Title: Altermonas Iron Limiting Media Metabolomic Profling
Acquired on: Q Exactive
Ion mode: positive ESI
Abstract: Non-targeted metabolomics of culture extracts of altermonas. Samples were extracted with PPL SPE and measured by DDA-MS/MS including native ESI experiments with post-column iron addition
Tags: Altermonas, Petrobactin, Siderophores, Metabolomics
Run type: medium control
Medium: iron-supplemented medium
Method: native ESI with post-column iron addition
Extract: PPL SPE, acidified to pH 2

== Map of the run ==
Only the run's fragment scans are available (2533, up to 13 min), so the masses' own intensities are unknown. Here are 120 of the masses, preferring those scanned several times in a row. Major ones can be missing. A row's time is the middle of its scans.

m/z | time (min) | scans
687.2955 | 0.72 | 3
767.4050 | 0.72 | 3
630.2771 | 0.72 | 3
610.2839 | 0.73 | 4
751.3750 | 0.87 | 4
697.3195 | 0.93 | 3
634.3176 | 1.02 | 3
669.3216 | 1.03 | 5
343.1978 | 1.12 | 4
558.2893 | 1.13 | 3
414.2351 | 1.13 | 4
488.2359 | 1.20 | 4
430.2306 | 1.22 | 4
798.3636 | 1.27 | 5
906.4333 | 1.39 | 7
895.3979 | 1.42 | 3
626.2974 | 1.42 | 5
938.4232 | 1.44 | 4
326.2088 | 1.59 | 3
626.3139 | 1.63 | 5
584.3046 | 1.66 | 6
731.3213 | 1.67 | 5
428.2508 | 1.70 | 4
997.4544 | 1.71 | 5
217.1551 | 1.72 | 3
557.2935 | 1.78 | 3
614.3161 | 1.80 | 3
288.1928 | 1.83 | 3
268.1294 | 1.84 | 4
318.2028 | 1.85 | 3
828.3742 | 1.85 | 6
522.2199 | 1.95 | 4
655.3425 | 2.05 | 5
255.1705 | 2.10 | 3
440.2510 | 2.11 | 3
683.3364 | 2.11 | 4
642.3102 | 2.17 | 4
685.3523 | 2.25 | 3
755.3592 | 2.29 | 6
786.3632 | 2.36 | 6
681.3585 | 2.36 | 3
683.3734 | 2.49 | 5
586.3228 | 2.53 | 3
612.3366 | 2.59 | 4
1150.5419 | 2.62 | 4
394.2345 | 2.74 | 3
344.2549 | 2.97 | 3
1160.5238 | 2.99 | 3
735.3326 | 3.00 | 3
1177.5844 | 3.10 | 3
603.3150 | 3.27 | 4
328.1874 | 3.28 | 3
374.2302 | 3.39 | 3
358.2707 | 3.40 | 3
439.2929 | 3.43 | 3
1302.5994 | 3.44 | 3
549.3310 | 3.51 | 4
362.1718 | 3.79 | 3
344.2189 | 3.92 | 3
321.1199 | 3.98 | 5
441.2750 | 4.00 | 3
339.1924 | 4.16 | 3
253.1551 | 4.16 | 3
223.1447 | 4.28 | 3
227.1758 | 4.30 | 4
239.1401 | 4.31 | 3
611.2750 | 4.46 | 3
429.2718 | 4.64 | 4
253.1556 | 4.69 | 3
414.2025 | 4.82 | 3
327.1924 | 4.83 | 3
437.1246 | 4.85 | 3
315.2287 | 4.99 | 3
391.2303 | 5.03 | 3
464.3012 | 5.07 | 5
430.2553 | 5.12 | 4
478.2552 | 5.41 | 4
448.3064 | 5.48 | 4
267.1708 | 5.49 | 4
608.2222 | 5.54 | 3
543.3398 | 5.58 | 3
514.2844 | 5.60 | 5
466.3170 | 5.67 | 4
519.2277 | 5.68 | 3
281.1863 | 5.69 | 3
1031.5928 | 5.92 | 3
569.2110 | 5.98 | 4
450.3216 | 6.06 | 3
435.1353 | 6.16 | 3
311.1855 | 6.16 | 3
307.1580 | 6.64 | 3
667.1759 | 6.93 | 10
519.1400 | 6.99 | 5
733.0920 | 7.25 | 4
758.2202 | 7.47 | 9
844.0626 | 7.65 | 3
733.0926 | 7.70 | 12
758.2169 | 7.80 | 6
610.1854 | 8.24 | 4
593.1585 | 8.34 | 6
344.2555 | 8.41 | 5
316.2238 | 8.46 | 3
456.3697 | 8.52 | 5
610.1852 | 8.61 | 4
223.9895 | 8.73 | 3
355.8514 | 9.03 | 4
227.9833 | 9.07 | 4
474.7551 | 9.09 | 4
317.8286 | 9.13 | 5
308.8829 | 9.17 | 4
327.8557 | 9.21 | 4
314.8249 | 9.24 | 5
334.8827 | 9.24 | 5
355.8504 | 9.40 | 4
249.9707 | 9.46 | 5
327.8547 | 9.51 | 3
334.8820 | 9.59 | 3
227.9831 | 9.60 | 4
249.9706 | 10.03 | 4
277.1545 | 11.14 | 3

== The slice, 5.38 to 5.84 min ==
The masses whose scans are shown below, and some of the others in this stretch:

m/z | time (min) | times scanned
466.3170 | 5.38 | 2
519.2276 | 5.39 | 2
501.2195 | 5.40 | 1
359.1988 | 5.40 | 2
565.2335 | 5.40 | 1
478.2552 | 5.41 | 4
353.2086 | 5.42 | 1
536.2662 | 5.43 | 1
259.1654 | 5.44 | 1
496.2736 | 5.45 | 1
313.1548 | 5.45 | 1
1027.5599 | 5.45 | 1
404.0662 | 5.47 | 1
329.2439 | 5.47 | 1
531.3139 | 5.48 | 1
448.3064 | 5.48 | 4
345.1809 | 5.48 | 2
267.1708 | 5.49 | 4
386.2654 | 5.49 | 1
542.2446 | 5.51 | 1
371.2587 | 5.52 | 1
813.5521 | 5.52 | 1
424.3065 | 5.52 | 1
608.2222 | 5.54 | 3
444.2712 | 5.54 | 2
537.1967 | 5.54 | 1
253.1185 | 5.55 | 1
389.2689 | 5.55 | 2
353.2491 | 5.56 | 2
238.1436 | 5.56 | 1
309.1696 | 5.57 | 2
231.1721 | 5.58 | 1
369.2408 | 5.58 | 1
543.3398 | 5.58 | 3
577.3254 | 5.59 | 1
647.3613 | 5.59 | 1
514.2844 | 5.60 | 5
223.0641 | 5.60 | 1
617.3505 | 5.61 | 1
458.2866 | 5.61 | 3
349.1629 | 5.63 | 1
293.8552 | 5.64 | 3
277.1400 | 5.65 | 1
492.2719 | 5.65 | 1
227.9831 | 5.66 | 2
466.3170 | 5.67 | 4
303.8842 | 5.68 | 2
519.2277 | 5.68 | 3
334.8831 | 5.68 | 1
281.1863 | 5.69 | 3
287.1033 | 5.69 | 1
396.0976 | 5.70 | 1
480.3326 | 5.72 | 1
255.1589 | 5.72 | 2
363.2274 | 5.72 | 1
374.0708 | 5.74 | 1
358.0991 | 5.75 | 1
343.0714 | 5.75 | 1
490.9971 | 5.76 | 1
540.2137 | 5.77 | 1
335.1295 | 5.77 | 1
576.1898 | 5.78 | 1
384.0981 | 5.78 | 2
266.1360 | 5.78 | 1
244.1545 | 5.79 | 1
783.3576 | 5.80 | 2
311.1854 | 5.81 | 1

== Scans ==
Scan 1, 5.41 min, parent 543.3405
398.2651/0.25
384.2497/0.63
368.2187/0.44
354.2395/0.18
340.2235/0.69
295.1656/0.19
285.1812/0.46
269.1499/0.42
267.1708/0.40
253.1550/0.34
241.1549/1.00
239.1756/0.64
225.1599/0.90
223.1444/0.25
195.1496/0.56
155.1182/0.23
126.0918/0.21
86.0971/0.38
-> Tentative composition C26H47N4O8+. (p = 0.59).
Peak assignments:
- m/z 398.2651 C20H36N3O5+
- m/z 384.2497 C19H34N3O5+
- m/z 368.2187 C18H30N3O5+
- m/z 354.2395 C18H32N3O4+
- m/z 340.2235 C17H30N3O4+
- m/z 295.1656 C15H23N2O4+
- m/z 285.1812 C14H25N2O4+
- m/z 269.1499 C13H21N2O4+
- m/z 267.1708 C14H23N2O3+
- m/z 253.1550 C13H21N2O3+
- m/z 241.1549 C12H21N2O3+
- m/z 239.1756 C13H23N2O2+
- m/z 225.1599 C12H21N2O2+
- m/z 223.1444 C12H19N2O2+
- m/z 195.1496 C11H19N2O+
- m/z 155.1182 C8H15N2O+
- m/z 126.0918 C7H12NO+
- m/z 86.0971 C5H12N+

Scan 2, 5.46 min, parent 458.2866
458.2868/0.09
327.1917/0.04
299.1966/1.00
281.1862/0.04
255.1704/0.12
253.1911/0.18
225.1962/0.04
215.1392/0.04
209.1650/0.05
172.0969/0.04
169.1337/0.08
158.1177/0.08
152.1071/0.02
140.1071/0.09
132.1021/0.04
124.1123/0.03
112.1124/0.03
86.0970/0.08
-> Likely formula C22H39N3O7 ([M+H]+, ion C22H40N3O7+). (p = 0.80).
Peak assignments:
- m/z 458.2868 precursor
- m/z 327.1917 C16H27N2O5+
- m/z 299.1966 C15H27N2O4+
- m/z 281.1862 C15H25N2O3+
- m/z 255.1704 C13H23N2O3+
- m/z 253.1911 C14H25N2O2+
- m/z 215.1392 C10H19N2O3+
- m/z 209.1650 C12H21N2O+
- m/z 169.1337 C9H17N2O+
- m/z 158.1177 C8H16NO2+
- m/z 140.1071 C8H14NO+
- m/z 132.1021 C6H14NO2+
- m/z 86.0970 C5H12N+

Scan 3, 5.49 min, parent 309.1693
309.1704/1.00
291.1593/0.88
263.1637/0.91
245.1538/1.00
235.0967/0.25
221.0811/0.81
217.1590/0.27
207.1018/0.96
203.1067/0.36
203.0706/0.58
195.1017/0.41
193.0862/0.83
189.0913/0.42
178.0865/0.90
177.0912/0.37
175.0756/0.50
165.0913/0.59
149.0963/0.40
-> Likely formula C17H24O5 ([M+H]+, ion C17H25O5+). (p = 0.87).
Chance of each structure for C17H24O5 [M+H]+:
- 31% Cytosporin A, CCCCCC1=C(C=O)C2OC(C)(C)C(O)CC23OC3C1=O
- 69% other
Peak assignments:
- m/z 309.1704 precursor
- m/z 291.1593 C17H23O4+
- m/z 263.1637 C16H23O3+
- m/z 245.1538 C16H21O2+
- m/z 235.0967 C13H15O4+
- m/z 221.0811 C12H13O4+
- m/z 217.1590 C15H21O+
- m/z 207.1018 C12H15O3+
- m/z 203.1067 C13H15O2+
- m/z 195.1017 C11H15O3+
- m/z 193.0862 C11H13O3+
- m/z 189.0913 C12H13O2+
- m/z 177.0912 C11H13O2+
- m/z 175.0756 C11H11O2+
- m/z 165.0913 C10H13O2+
- m/z 149.0963 C10H13O+

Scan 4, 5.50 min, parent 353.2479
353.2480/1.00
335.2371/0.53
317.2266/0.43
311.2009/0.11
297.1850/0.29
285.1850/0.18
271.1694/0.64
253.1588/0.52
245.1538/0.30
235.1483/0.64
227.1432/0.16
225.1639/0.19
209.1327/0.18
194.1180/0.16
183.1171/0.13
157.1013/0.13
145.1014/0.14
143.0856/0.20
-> The ion is C24H33O2+. (p = 0.99). Likely class: Steroids and steroid derivatives.
Peak assignments:
- m/z 353.2480 precursor
- m/z 335.2371 C24H31O+
- m/z 317.2266 C24H29+
- m/z 311.2009 C21H27O2+
- m/z 297.1850 C20H25O2+
- m/z 285.1850 C19H25O2+
- m/z 271.1694 C18H23O2+
- m/z 253.1588 C18H21O+
- m/z 245.1538 C16H21O2+
- m/z 235.1483 C18H19+
- m/z 227.1432 C16H19O+
- m/z 225.1639 C17H21+
- m/z 209.1327 C16H17+
- m/z 183.1171 C14H15+
- m/z 157.1013 C12H13+
- m/z 145.1014 C11H13+
- m/z 143.0856 C11H11+

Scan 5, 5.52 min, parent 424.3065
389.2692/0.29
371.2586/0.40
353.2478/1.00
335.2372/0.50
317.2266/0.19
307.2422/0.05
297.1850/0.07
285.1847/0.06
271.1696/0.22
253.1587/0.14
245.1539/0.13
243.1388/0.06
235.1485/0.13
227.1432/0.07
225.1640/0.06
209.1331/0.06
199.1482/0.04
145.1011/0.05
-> [M+NH4]+ of C24H38O5; best candidate, uncertain: 7-Ketodeoxycholic acid, CC(CCC(=O)O)C1CCC2C3C(=O)CC4CC(O)CCC4(C)C3CC(O)C12C. (p = 0.66). Likely class: Steroids and steroid derivatives.
Chance of each structure for C24H38O5 [M+NH4]+:
- 66% 7-Ketodeoxycholic acid, CC(CCC(=O)O)C1CCC2C3C(=O)CC4CC(O)CCC4(C)C3CC(O)C12C
- 34% other
Peak assignments:
- m/z 389.2692 C24H37O4+
- m/z 371.2586 C24H35O3+
- m/z 353.2478 C24H33O2+
- m/z 335.2372 C24H31O+
- m/z 307.2422 C23H31+
- m/z 227.1432 C16H19O+
- m/z 225.1640 C17H21+
- m/z 209.1331 C16H17+
- m/z 199.1482 C15H19+
- m/z 145.1011 C11H13+

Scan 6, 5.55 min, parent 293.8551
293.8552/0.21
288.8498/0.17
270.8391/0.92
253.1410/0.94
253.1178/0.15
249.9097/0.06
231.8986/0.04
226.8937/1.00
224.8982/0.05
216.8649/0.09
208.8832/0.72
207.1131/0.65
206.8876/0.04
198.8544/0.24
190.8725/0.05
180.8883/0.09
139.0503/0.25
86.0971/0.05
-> Likely inorganic or metal-containing ion. (p = 0.80)

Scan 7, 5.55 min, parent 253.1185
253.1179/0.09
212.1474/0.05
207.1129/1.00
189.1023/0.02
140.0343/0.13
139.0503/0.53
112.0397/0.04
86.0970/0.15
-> The ion is C12H17N2O4+. (p = 1.00). Likely class: Carboxylic acids and derivatives.
Peak assignments:
- m/z 253.1179 precursor
- m/z 207.1129 C11H15N2O2+
- m/z 140.0343 C6H6NO3+
- m/z 139.0503 C6H7N2O2+
- m/z 86.0970 C5H12N+

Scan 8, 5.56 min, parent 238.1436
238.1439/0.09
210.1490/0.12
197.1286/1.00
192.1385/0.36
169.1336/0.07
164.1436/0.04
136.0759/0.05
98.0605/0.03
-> Neutral losses: CO to 210.1490, CH2O2 to 192.1385.

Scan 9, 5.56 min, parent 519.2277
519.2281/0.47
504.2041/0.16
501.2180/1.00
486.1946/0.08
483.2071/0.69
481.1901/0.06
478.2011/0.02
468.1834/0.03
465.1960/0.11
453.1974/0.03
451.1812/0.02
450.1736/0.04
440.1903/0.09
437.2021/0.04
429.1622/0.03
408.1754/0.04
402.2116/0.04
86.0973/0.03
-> Neutral losses: H2O to 501.2180, 2 H2O to 483.2071, 3 H2O to 465.1960. Ranked ion formulas (unconfirmed): C33H31N2O4+ 0.58. If right, neutral C33H30N2O4, [M+H]+. Assuming C33H31N2O4+: fragments: 501.2180 C33H29N2O3+, 483.2071 C33H27N2O2+, 465.1960 C33H25N2O+.

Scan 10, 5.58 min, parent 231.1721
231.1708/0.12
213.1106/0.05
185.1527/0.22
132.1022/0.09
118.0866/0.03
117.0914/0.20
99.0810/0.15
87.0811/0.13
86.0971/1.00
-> By mass alone: 132.1022 C6H14NO2+, 117.0914 C6H13O2+, 99.0810 C6H11O+, 87.0811 C5H11O+, 86.0971 C5H12N+. Often a marker: 86.0971 (leucine or isoleucine immonium); isomers are possible.

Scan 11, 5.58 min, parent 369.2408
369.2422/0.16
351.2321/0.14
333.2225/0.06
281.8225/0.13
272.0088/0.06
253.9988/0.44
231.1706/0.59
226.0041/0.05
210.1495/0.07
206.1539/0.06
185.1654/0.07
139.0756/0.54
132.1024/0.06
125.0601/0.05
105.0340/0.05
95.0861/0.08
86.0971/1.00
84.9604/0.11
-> By mass alone: 132.1024 C6H14NO2+, 95.0861 C7H11+, 86.0971 C5H12N+. Often a marker: 86.0971 (leucine or isoleucine immonium); isomers are possible.

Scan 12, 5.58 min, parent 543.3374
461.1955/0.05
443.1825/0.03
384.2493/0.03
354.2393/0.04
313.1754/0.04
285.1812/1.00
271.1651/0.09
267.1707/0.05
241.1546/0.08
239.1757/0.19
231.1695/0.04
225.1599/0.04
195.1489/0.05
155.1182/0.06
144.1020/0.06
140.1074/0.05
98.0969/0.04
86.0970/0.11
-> By mass alone: 155.1182 C8H15N2O+, 144.1020 C7H14NO2+, 140.1074 C8H14NO+, 86.0970 C5H12N+.

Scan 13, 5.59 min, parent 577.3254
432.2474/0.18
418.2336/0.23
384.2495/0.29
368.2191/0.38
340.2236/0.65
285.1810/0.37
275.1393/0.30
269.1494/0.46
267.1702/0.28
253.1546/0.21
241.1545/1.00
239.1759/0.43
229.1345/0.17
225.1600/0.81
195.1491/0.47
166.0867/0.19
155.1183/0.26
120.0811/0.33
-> By mass alone: 155.1183 C8H15N2O+, 120.0811 C8H10N+. Often a marker: 120.0811 (phenylalanine immonium); isomers are possible.

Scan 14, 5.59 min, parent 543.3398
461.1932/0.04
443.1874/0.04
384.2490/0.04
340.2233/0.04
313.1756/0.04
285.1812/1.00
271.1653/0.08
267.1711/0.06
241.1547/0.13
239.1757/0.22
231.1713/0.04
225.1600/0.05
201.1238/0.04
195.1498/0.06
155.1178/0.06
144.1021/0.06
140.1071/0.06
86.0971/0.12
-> By mass alone: 144.1021 C7H14NO2+, 140.1071 C8H14NO+, 86.0971 C5H12N+.

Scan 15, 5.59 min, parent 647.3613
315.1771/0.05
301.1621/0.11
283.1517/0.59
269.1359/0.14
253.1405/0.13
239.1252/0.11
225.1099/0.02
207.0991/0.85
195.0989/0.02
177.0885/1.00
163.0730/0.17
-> Tentative composition C24H47N12O9+. (p = 0.54).
Chance of each structure for C24H46N12O9 [M+H]+:
- 33% COCN(COC)c1nc(NCOCNc2nc(N(COC)COC)nc(N(COC)COC)n2)nc(N(COC)COC)n1
- 67% other
Peak assignments:
- m/z 207.0991 C8H11N6O+
- m/z 177.0885 C7H9N6+
- m/z 163.0730 C6H7N6+

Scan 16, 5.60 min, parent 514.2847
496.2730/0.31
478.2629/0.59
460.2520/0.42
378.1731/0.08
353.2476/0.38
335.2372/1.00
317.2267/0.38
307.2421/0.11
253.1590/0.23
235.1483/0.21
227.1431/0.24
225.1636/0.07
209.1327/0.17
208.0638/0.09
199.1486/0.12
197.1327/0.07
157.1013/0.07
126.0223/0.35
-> [M+H]+ of C26H43NO7S; best candidate, uncertain: 7-oxo-taurodeoxycholate, CC(CCC(=O)NCCS(=O)(=O)O)C1CCC2C3C(=O)CC4CC(O)CCC4(C)C3CC(O)C12C. (p = 0.54).
Chance of each structure for C26H43NO7S [M+H]+:
- 54% 7-oxo-taurodeoxycholate, CC(CCC(=O)NCCS(=O)(=O)O)C1CCC2C3C(=O)CC4CC(O)CCC4(C)C3CC(O)C12C
- 46% other
Peak assignments:
- m/z 496.2730 C26H42NO6S+
- m/z 478.2629 C26H40NO5S+
- m/z 460.2520 C26H38NO4S+
- m/z 353.2476 C24H33O2+
- m/z 335.2372 C24H31O+
- m/z 317.2267 C24H29+
- m/z 307.2421 C23H31+
- m/z 253.1590 C18H21O+
- m/z 235.1483 C18H19+
- m/z 227.1431 C16H19O+
- m/z 225.1636 C17H21+
- m/z 209.1327 C16H17+
- m/z 208.0638 C7H14NO4S+
- m/z 199.1486 C15H19+
- m/z 197.1327 C15H17+
- m/z 157.1013 C12H13+
- m/z 126.0223 C2H8NO3S+

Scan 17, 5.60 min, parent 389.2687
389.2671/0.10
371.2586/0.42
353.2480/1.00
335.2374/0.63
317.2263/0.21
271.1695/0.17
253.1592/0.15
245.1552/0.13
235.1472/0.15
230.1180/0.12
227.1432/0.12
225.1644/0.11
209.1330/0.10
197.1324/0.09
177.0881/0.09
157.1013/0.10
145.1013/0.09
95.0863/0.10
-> Elutes with scan 5, and together they fit one molecule, C24H38O5, as [M+NH4]+ there and [M+H-H2O]+ here. So this ion is probably C24H37O4+.
Peak assignments:
- m/z 389.2671 precursor
- m/z 371.2586 C24H35O3+
- m/z 353.2480 C24H33O2+
- m/z 335.2374 C24H31O+
- m/z 317.2263 C24H29+
- m/z 271.1695 C18H23O2+
- m/z 227.1432 C16H19O+
- m/z 225.1644 C17H21+
- m/z 209.1330 C16H17+
- m/z 197.1324 C15H17+
- m/z 157.1013 C12H13+
- m/z 145.1013 C11H13+
- m/z 95.0863 C7H11+

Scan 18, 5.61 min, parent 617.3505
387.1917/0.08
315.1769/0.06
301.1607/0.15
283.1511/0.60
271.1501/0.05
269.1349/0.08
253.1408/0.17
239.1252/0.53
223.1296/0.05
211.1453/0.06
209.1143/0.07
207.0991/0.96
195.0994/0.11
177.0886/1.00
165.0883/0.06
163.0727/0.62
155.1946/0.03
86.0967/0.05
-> Tentative composition C23H45N12O8+. (p = 0.60).
Chance of each structure for C23H44N12O8 [M+H]+:
- 21% COCN(COC)c1nc(NCNc2nc(N(COC)COC)nc(N(COC)COC)n2)nc(N(COC)COC)n1
- 79% other
Peak assignments:
- m/z 301.1607 C10H25N2O8+
- m/z 271.1501 C9H23N2O7+
- m/z 211.1453 C11H19N2O2+
- m/z 207.0991 C8H11N6O+
- m/z 195.0994 C7H11N6O+
- m/z 177.0886 C7H9N6+
- m/z 163.0727 C6H7N6+
- m/z 86.0967 C5H12N+

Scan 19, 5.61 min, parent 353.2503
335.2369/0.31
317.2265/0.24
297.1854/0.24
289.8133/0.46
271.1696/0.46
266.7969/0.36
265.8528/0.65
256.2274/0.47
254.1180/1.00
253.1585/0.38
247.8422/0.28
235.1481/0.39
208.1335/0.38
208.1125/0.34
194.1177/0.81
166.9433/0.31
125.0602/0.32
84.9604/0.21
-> By mass alone: 125.0602 C7H9O2+.

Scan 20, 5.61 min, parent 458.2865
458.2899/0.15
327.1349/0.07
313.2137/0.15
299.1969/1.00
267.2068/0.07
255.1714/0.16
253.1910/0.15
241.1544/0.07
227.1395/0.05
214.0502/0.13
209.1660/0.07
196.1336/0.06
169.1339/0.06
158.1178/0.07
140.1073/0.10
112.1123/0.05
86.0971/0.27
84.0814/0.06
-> Likely formula C22H39N3O7 ([M+H]+, ion C22H40N3O7+). This scan alone may not settle the call. (p = 0.74).
Peak assignments:
- m/z 458.2899 precursor
- m/z 313.2137 C16H29N2O4+
- m/z 299.1969 C15H27N2O4+
- m/z 267.2068 C15H27N2O2+
- m/z 255.1714 C13H23N2O3+
- m/z 253.1910 C14H25N2O2+
- m/z 241.1544 C12H21N2O3+
- m/z 227.1395 C11H19N2O3+
- m/z 214.0502 C12H8NO3+
- m/z 209.1660 C12H21N2O+
- m/z 196.1336 C11H18NO2+
- m/z 169.1339 C9H17N2O+
- m/z 158.1178 C8H16NO2+
- m/z 140.1073 C8H14NO+
- m/z 112.1123 C7H14N+
- m/z 86.0971 C5H12N+
- m/z 84.0814 C5H10N+

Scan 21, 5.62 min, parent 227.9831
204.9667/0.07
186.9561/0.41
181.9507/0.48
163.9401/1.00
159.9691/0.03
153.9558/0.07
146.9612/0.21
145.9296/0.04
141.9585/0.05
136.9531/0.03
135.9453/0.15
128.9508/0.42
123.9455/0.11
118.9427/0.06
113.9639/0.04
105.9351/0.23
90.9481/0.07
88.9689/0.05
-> Likely inorganic or metal-containing ion. (p = 0.80)

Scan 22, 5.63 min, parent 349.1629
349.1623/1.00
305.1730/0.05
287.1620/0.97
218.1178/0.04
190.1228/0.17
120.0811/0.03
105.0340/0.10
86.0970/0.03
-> Likely formula C17H26O6 ([M+Na]+, ion C17H26NaO6+). This ion alone may not settle the call. (p = 0.86).
Peak assignments:
- m/z 349.1623 precursor
- m/z 305.1730 C16H26NaO4+
- m/z 287.1620 C16H24NaO3+
- m/z 105.0340 C7H5O+

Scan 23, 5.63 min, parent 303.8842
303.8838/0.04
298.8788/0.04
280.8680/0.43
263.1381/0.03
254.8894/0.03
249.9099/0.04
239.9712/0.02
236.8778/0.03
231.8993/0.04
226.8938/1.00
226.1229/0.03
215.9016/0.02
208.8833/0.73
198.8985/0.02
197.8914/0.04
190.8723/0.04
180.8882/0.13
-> Likely inorganic or metal-containing ion. (p = 0.80)

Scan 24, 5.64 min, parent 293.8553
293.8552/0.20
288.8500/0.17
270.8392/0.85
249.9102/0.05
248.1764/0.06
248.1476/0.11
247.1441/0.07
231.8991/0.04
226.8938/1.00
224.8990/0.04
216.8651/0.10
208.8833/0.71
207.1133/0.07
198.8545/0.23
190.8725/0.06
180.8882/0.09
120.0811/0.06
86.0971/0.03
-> Likely inorganic or metal-containing ion. (p = 0.80)

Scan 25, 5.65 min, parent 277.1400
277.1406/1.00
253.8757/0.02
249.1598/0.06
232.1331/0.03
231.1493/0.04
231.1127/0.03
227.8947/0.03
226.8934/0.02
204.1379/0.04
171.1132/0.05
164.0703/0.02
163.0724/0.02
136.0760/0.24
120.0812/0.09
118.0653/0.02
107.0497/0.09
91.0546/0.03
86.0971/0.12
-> By mass alone: 171.1132 C8H15N2O2+, 107.0497 C7H7O+, 91.0546 C7H7+, 86.0971 C5H12N+. Often a marker: 86.0971 (leucine or isoleucine immonium); isomers are possible. Ranked ion formulas (unconfirmed): C11H21N2O6+ 0.23.

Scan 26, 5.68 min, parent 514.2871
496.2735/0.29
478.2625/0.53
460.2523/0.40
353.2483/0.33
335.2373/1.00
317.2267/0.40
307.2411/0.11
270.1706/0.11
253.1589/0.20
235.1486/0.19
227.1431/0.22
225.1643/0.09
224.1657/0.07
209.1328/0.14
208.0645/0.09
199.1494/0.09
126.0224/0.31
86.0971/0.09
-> [M+H]+ of C26H43NO7S; best candidate, uncertain: 7-oxo-taurodeoxycholate, CC(CCC(=O)NCCS(=O)(=O)O)C1CCC2C3C(=O)CC4CC(O)CCC4(C)C3CC(O)C12C. (p = 0.53).
Chance of each structure for C26H43NO7S [M+H]+:
- 53% 7-oxo-taurodeoxycholate, CC(CCC(=O)NCCS(=O)(=O)O)C1CCC2C3C(=O)CC4CC(O)CCC4(C)C3CC(O)C12C
- 47% other
Peak assignments:
- m/z 496.2735 C26H42NO6S+
- m/z 478.2625 C26H40NO5S+
- m/z 460.2523 C26H38NO4S+
- m/z 353.2483 C24H33O2+
- m/z 335.2373 C24H31O+
- m/z 317.2267 C24H29+
- m/z 307.2411 C23H31+
- m/z 270.1706 C14H24NO4+
- m/z 253.1589 C18H21O+
- m/z 235.1486 C18H19+
- m/z 227.1431 C16H19O+
- m/z 225.1643 C17H21+
- m/z 224.1657 C13H22NO2+
- m/z 209.1328 C16H17+
- m/z 208.0645 C7H14NO4S+
- m/z 199.1494 C15H19+
- m/z 126.0224 C2H8NO3S+
- m/z 86.0971 C5H12N+

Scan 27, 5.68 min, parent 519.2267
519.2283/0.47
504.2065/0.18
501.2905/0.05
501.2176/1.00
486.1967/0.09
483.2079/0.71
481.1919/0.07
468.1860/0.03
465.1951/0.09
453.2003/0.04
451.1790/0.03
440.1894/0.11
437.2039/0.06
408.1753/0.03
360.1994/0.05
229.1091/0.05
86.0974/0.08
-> Neutral losses: H2O to 501.2176. Ranked ion formulas (unconfirmed): C33H31N2O4+ 0.42.

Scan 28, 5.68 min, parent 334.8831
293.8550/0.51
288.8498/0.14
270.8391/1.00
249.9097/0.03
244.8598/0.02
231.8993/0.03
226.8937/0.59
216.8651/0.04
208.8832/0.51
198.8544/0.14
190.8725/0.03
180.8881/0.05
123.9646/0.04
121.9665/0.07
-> Likely inorganic or metal-containing ion. (p = 0.80)

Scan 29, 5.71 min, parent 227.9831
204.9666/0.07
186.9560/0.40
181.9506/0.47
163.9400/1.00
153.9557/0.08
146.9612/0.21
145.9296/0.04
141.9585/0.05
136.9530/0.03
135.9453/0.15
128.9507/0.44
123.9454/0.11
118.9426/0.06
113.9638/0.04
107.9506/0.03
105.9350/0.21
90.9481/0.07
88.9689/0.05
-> Likely inorganic or metal-containing ion. (p = 0.80)

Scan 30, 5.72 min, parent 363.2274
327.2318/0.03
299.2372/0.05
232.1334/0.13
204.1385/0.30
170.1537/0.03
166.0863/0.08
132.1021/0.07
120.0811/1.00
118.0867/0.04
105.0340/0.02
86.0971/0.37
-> Likely formula C20H30N2O4 ([M+H]+, ion C20H31N2O4+). (p = 1.00).
Peak assignments:
- m/z 232.1334 C14H18NO2+
- m/z 204.1385 C13H18NO+
- m/z 166.0863 C9H12NO2+
- m/z 132.1021 C6H14NO2+
- m/z 120.0811 C8H10N+
- m/z 86.0971 C5H12N+

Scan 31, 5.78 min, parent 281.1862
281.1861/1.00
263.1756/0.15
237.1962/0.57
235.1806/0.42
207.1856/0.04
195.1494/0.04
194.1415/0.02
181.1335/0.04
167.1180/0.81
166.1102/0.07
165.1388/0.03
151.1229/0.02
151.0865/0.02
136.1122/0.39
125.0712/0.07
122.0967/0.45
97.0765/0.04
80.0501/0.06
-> The ion is C15H25N2O3+. (p = 0.99).
Peak assignments:
- m/z 281.1861 precursor
- m/z 263.1756 C15H23N2O2+
- m/z 237.1962 C14H25N2O+
- m/z 235.1806 C14H23N2O+
- m/z 207.1856 C13H23N2+
- m/z 195.1494 C11H19N2O+
- m/z 181.1335 C10H17N2O+
- m/z 167.1180 C9H15N2O+
- m/z 165.1388 C10H17N2+
- m/z 136.1122 C9H14N+
- m/z 125.0712 C6H9N2O+
- m/z 122.0967 C8H12N+
- m/z 97.0765 C5H9N2+
- m/z 80.0501 C5H6N+

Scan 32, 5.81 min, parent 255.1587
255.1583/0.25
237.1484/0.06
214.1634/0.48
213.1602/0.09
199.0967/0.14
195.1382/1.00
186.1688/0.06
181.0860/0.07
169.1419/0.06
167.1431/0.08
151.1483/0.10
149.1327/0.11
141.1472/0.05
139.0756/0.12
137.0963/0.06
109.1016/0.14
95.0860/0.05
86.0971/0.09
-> Likely formula C14H22O4 ([M+H]+, ion C14H23O4+). (p = 0.86).
Peak assignments:
- m/z 255.1583 precursor
- m/z 237.1484 C14H21O3+
- m/z 199.0967 C10H15O4+
- m/z 195.1382 C12H19O2+
- m/z 181.0860 C10H13O3+
- m/z 167.1431 C11H19O+
- m/z 151.1483 C11H19+
- m/z 149.1327 C11H17+
- m/z 139.0756 C8H11O2+
- m/z 137.0963 C9H13O+
- m/z 109.1016 C8H13+
- m/z 95.0860 C7H11+

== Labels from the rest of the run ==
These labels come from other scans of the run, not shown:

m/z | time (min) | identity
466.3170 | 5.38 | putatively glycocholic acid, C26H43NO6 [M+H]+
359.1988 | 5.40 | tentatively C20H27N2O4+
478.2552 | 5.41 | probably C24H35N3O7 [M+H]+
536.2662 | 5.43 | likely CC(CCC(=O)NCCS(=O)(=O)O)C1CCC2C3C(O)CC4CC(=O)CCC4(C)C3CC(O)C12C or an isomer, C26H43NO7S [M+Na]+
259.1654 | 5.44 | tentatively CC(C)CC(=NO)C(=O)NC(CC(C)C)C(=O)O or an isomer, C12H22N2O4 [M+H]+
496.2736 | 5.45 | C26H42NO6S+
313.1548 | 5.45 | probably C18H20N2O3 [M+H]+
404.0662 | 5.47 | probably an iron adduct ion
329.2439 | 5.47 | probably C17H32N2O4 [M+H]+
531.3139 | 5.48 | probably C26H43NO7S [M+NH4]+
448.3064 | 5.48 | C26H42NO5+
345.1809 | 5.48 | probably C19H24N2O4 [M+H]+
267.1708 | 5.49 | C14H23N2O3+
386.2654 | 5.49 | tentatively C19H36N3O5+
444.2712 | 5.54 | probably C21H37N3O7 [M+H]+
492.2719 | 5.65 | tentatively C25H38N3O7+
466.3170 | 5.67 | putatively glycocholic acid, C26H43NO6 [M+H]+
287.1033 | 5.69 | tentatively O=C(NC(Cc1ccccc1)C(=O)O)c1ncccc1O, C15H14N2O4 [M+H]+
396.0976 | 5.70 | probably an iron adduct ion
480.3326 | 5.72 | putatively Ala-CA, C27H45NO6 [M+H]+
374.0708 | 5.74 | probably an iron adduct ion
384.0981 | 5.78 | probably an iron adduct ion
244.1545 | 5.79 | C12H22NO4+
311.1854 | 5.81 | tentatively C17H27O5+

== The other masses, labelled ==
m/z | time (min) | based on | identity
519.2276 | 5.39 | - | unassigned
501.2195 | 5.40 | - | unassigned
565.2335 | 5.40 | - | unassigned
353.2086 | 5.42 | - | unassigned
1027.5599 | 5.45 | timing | probably [2M+H]+ of the molecule that gives 536.2662 (C26H43NO7S)
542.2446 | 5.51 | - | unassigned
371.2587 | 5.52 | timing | probably [M+H-2H2O]+ of the molecule that gives 424.3065 (tentatively 7-Ketodeoxycholic acid)
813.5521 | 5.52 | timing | probably [2M+H]+ of the molecule that gives 424.3065 (tentatively 7-Ketodeoxycholic acid)
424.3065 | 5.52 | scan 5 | tentatively 7-Ketodeoxycholic acid, C24H38O5 [M+NH4]+
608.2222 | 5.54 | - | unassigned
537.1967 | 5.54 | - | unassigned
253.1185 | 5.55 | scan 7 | C12H17N2O4+
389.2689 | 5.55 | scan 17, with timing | probably [M+H-H2O]+ of the molecule that gives 424.3065 (tentatively 7-Ketodeoxycholic acid)
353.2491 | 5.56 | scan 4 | C24H33O2+
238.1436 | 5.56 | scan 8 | unassigned
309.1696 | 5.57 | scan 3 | probably C17H24O5 [M+H]+
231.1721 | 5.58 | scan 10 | unassigned
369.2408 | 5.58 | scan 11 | unassigned
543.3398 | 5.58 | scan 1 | tentatively C26H47N4O8+
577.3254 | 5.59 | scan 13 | unassigned
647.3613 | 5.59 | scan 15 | tentatively C24H47N12O9+
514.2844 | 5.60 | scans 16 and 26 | tentatively 7-oxo-taurodeoxycholate, C26H43NO7S [M+H]+
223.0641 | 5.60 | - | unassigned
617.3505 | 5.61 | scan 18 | tentatively C23H45N12O8+
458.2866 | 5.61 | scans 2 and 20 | probably C22H39N3O7 [M+H]+
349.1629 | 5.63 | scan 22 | probably C17H26O6 [M+Na]+
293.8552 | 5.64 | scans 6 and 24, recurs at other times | probably an inorganic or metal-containing ion (perhaps background, or a peak's tail)
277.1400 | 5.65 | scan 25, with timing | probably [M+Na]+ of the molecule that gives 255.1589 (C14H22O4)
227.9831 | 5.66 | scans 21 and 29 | probably an inorganic or metal-containing ion
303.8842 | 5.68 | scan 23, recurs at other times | probably an inorganic or metal-containing ion (perhaps background, or a peak's tail)
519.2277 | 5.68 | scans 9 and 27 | unassigned
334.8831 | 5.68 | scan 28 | probably an inorganic or metal-containing ion
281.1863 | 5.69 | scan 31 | C15H25N2O3+
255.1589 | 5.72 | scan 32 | probably C14H22O4 [M+H]+
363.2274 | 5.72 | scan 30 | probably C20H30N2O4 [M+H]+
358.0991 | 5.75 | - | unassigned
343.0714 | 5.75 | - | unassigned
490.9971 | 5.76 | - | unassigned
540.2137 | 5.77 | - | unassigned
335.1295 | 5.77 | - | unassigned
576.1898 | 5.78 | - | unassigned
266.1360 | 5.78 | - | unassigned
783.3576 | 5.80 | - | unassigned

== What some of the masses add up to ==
- At 5.43 min, 2 masses probably come from one molecule, likely CC(CCC(=O)NCCS(=O)(=O)O)C1CCC2C3C(O)CC4CC(=O)CCC4(C)C3CC(O)C12C or an isomer (C26H43NO7S): 536.2662 [M+Na]+ and 1027.5599 [2M+H]+.
- At 5.52 min, 4 masses probably come from one molecule, tentatively 7-Ketodeoxycholic acid (C24H38O5): 424.3065 [M+NH4]+, 389.2689 [M+H-H2O]+, 371.2587 [M+H-2H2O]+ and 813.5521 [2M+H]+.
- At 5.72 min, 2 masses probably come from one molecule, C14H22O4: 255.1589 [M+H]+ and 277.1400 [M+Na]+.